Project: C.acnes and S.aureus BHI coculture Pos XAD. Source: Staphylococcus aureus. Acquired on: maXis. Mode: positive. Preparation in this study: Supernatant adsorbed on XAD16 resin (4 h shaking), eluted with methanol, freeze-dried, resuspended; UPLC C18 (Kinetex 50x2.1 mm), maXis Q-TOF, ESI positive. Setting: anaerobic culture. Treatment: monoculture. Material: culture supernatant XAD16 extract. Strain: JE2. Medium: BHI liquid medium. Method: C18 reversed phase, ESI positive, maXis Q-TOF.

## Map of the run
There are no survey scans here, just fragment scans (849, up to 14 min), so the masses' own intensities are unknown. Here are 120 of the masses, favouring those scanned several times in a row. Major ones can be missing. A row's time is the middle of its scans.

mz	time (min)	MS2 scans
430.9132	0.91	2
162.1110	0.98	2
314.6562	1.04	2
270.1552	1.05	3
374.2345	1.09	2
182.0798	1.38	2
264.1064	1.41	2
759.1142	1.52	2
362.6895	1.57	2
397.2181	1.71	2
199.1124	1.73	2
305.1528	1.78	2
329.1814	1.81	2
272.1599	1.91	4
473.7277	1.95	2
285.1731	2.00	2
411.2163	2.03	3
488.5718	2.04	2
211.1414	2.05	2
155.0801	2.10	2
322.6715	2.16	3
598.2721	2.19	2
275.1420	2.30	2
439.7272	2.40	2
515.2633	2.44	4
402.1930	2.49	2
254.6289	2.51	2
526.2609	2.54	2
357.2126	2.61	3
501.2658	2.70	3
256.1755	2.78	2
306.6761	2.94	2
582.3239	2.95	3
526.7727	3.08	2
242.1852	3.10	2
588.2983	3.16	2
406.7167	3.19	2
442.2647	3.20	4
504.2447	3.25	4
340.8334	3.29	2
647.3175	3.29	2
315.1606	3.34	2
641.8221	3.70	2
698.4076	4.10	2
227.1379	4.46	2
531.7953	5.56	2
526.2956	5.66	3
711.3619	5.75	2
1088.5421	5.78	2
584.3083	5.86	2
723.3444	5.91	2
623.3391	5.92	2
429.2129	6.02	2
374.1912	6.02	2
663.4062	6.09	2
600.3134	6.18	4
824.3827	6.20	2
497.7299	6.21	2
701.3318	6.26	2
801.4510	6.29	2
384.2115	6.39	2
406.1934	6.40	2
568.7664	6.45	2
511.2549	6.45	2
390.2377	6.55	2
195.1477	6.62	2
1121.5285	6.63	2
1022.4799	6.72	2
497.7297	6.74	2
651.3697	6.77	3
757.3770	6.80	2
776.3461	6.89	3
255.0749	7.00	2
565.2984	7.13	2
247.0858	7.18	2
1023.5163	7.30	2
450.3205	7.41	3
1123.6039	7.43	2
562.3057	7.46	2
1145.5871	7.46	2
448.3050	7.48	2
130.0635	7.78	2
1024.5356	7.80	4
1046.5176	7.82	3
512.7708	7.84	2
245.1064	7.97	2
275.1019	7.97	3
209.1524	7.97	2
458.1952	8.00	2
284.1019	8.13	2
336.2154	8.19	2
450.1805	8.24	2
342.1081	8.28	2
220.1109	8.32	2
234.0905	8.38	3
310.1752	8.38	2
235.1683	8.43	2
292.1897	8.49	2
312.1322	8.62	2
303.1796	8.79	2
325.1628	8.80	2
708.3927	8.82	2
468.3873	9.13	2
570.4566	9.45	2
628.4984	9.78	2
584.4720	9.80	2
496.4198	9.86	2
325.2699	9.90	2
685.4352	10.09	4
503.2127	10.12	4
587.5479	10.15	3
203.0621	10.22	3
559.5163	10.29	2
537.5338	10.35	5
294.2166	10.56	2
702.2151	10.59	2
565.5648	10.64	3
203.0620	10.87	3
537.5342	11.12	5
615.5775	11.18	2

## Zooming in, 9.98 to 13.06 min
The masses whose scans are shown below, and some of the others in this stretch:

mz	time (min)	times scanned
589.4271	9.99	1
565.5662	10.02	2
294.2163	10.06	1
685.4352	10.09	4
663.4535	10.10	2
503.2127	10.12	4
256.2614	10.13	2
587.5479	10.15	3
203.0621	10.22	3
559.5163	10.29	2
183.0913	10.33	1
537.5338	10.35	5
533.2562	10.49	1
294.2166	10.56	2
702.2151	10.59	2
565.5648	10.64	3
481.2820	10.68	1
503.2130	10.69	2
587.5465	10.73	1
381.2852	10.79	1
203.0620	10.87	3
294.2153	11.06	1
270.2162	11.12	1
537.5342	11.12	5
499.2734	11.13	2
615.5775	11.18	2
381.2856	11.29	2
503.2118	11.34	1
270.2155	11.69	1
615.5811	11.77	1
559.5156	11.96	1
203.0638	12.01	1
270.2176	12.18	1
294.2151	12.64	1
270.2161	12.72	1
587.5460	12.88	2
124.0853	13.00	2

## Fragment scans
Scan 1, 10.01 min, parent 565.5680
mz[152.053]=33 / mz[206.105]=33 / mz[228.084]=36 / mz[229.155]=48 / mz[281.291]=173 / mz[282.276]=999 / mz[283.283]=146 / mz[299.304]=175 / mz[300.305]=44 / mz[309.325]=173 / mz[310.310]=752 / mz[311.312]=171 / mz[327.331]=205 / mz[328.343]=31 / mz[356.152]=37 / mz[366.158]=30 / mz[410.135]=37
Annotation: Likely N-[2-(hexadecanoylamino)ethyl]octadecanamide, CCCCCCCCCCCCCCCCCC(=O)NCCNC(=O)CCCCCCCCCCCCCCC or a close isomer (C36H72N2O2, [M+H]+). Likely class: Fatty Acyls. This scan alone may not settle the call.
Fragment ions: 309.325 C20H41N2+; 299.304 C18H39N2O+; 282.276 C18H36NO+; 281.291 C18H37N2+

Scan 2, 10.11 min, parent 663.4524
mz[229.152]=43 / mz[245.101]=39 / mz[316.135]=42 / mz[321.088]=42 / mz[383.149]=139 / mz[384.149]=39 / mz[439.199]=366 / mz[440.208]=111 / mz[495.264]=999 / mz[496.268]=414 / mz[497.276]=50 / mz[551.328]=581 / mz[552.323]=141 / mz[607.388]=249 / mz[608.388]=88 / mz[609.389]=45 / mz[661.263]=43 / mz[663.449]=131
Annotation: [M+H]+ of C42H63O4P, probably Tris(2,4-di-tert-butylphenyl)phosphate, CC(C)(C)c1ccc(OP(=O)(Oc2ccc(C(C)(C)C)cc2C(C)(C)C)Oc2ccc(C(C)(C)C)cc2C(C)(C)C)c(C(C)(C)C)c1.

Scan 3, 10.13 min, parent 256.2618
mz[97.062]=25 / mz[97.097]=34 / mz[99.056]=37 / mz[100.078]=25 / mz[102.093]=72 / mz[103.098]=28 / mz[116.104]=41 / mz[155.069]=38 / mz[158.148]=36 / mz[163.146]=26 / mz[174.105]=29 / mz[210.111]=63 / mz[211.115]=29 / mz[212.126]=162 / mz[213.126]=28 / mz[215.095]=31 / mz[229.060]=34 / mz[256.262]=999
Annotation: Ion formula probably C16H34NO+. This scan alone may not settle the call.

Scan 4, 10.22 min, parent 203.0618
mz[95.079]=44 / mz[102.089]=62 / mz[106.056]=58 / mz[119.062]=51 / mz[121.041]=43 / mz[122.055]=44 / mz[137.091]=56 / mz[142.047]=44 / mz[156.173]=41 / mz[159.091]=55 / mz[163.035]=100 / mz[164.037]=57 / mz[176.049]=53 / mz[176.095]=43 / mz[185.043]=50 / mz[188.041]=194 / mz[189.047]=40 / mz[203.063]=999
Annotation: Composition C11H11N2S+; not identified further. This scan alone may not settle the call.

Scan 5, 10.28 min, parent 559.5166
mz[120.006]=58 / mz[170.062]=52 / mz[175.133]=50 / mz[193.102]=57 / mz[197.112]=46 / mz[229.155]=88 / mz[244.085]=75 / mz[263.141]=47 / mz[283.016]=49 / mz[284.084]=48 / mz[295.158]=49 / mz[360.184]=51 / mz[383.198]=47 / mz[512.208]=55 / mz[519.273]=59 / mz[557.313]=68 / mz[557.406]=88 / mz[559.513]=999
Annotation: Composition C34H68N2NaO2+; not identified further. Another ion of the same compound would help confirm this.

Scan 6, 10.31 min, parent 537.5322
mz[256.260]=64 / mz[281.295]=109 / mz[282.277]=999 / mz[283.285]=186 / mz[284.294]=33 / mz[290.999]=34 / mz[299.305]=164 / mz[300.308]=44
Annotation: [M+H]+ of C34H68N2O2; a weak lead is N-[2-(hexadecanoylamino)ethyl]hexadecanamide, CCCCCCCCCCCCCCCC(=O)NCCNC(=O)CCCCCCCCCCCCCCC or something close to it. This scan alone may not settle the call.
Fragment ions: 299.305 C18H39N2O+; 282.277 C18H36NO+; 256.260 C16H34NO+

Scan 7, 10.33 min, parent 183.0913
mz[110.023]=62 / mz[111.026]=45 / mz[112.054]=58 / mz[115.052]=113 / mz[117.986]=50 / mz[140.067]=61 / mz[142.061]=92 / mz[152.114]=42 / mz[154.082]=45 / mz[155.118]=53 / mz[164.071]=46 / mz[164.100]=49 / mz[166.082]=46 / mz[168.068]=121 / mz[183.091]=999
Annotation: Composition C12H11N2+; not identified further.

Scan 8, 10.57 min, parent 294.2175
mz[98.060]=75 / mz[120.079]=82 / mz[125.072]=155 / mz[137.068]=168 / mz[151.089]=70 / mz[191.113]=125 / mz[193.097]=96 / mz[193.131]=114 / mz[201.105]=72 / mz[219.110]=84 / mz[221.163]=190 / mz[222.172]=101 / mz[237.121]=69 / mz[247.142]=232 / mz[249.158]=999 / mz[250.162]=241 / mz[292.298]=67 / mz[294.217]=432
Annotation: Neutral losses: C2H7N to 249.158. By mass alone: 120.079 C8H10N+, 98.060 C5H8NO+.

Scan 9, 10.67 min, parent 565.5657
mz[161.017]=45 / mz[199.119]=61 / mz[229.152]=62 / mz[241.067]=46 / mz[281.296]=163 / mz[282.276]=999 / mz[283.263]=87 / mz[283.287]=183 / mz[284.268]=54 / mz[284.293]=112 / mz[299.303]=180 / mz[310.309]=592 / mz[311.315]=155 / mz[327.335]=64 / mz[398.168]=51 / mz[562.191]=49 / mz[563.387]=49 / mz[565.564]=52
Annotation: Ion C36H73N2O2+, likely [M+H]+ of C36H72N2O2; structure open.
Fragment ions: 565.564 C36H73N2O2+ (precursor); 327.335 C20H43N2O+; 299.303 C18H39N2O+; 284.293 C18H38NO+; 282.276 C18H36NO+
Ranked candidates for C36H72N2O2 [M+H]+: 0.21 N-[2-(hexadecanoylamino)ethyl]octadecanamide, CCCCCCCCCCCCCCCCCC(=O)NCCNC(=O)CCCCCCCCCCCCCCC; 0.05 N-[4-(hexadecanoylamino)butyl]hexadecanamide, CCCCCCCCCCCCCCCC(=O)NCCCCNC(=O)CCCCCCCCCCCCCCC; 0.74 other

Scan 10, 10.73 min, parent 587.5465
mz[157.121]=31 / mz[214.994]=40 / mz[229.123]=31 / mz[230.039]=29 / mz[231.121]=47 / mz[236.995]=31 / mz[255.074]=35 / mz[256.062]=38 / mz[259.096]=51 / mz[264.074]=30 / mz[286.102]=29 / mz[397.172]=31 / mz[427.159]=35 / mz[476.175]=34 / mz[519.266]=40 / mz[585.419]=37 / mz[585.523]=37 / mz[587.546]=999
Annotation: Composition C36H72N2NaO2+; not identified further. Another ion of the same compound would help confirm this.

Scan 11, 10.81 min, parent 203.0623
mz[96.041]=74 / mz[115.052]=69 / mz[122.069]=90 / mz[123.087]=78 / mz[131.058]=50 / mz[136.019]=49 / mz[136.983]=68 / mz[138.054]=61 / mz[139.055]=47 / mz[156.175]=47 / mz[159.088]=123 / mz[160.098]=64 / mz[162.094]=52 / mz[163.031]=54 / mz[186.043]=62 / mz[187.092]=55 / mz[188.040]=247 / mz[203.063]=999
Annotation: Composition C11H11N2S+; not identified further. This scan alone may not settle the call.

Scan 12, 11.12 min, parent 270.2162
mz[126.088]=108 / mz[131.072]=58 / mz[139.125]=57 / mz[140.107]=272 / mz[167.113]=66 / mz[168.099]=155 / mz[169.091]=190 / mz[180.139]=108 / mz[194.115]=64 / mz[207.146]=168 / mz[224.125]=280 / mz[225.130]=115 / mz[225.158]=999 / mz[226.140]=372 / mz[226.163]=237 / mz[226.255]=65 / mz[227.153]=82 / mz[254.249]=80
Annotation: Ion formula probably C14H28N3O2+. This scan alone may not settle the call. Much of the strong signal is not assigned to this ion.

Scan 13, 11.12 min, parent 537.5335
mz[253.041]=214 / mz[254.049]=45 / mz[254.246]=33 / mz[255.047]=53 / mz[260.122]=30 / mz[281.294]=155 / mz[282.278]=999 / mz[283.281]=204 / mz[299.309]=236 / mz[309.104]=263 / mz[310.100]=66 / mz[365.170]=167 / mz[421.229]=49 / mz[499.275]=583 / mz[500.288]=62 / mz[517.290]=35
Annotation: Likely N-[2-(hexadecanoylamino)ethyl]hexadecanamide, CCCCCCCCCCCCCCCC(=O)NCCNC(=O)CCCCCCCCCCCCCCC or a close isomer (C34H68N2O2, [M+H]+).

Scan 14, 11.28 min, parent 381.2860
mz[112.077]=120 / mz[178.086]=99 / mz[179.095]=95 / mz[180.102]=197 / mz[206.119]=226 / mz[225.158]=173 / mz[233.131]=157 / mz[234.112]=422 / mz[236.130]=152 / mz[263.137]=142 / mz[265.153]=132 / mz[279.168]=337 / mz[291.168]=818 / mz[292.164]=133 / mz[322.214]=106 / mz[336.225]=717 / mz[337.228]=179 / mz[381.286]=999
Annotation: Neutral losses: C2H7N to 336.225.

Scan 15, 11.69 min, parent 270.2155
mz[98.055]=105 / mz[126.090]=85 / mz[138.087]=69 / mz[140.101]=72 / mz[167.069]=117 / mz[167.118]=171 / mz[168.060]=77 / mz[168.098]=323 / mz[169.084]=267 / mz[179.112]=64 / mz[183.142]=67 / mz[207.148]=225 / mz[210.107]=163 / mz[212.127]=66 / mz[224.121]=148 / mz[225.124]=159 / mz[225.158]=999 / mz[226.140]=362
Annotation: Ion formula probably C14H28N3O2+. This scan alone may not settle the call.

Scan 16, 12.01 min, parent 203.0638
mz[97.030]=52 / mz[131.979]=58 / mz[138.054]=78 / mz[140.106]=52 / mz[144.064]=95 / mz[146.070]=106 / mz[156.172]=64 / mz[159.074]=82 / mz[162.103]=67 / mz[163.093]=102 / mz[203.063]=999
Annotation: Ion formula probably C11H11N2S+. This scan alone may not settle the call.

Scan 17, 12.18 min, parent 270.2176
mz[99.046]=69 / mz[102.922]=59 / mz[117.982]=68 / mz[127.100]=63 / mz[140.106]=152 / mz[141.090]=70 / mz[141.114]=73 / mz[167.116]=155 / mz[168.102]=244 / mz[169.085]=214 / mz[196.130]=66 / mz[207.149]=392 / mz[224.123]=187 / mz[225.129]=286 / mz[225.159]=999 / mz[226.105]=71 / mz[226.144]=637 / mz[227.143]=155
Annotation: Composition C14H28N3O2+; not identified further. This scan alone may not settle the call.

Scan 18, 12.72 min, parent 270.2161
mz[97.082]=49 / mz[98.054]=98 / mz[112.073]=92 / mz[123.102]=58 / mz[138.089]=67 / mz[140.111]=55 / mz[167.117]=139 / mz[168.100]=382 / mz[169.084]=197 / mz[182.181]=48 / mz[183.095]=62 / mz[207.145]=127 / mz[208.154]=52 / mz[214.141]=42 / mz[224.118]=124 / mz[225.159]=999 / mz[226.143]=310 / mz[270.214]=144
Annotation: Ion formula probably C14H28N3O2+.
Fragment ions: 270.214 C14H28N3O2+ (precursor); 225.159 C12H21N2O2+ (C2H7N lost); 168.100 C9H14NO2+; 167.117 C9H15N2O+

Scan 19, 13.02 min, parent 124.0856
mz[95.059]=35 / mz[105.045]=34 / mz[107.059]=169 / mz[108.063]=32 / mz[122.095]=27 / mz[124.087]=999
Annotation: Neutral losses: NH3 to 107.059. By mass alone: 107.059 C6H7N2+, 95.059 C5H7N2+.

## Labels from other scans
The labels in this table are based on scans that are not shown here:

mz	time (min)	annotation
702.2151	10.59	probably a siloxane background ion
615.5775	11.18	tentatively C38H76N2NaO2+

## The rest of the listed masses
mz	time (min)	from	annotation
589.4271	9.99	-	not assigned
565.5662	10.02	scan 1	likely N-[2-(hexadecanoylamino)ethyl]octadecanamide or an isomer, C36H72N2O2 [M+H]+, usually a lab contaminant
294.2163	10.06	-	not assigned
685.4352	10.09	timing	probably [M+Na]+ of the molecule that gives 663.4535 (likely Tris(2,4-di-tert-butylphenyl)phosphate), usually a lab contaminant
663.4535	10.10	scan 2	likely Tris(2,4-di-tert-butylphenyl)phosphate, C42H63O4P [M+H]+, usually a lab contaminant
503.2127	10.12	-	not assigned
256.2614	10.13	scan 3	tentatively C16H34NO+
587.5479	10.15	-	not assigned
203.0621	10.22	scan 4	probably C11H11N2S+
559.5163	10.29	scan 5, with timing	probably [M+Na]+ of the molecule that gives 537.5338 (tentatively N-[2-(hexadecanoylamino)ethyl]hexadecanamide or an isomer), usually a lab contaminant
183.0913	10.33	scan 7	probably C12H11N2+
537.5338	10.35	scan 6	tentatively N-[2-(hexadecanoylamino)ethyl]hexadecanamide or an isomer, C34H68N2O2 [M+H]+, usually a lab contaminant
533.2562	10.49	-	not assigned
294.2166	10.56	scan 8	not assigned
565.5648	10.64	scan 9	probably C36H72N2O2 [M+H]+
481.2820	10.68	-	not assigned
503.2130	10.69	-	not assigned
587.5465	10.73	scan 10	probably C36H72N2NaO2+
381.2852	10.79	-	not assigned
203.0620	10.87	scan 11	probably C11H11N2S+
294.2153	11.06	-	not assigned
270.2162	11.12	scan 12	tentatively C14H28N3O2+ (the spectrum may be mixed)
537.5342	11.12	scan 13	likely N-[2-(hexadecanoylamino)ethyl]hexadecanamide or an isomer, C34H68N2O2 [M+H]+, usually a lab contaminant
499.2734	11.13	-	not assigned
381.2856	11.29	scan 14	not assigned
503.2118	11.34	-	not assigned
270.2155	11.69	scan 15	tentatively C14H28N3O2+
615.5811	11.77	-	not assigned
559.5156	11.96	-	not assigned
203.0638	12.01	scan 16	tentatively C11H11N2S+
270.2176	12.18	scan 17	probably C14H28N3O2+
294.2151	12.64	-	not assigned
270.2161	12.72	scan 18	tentatively C14H28N3O2+
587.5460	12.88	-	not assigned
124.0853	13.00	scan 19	not assigned

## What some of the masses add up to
- At 10.10 min, 2 masses probably come from one molecule, likely Tris(2,4-di-tert-butylphenyl)phosphate (C42H63O4P), usually a lab contaminant: 663.4535 [M+H]+ and 685.4352 [M+Na]+.
- At 10.35 min, 2 masses probably come from one molecule, tentatively N-[2-(hexadecanoylamino)ethyl]hexadecanamide or an isomer (C34H68N2O2), usually a lab contaminant: 537.5338 [M+H]+ and 559.5163 [M+Na]+.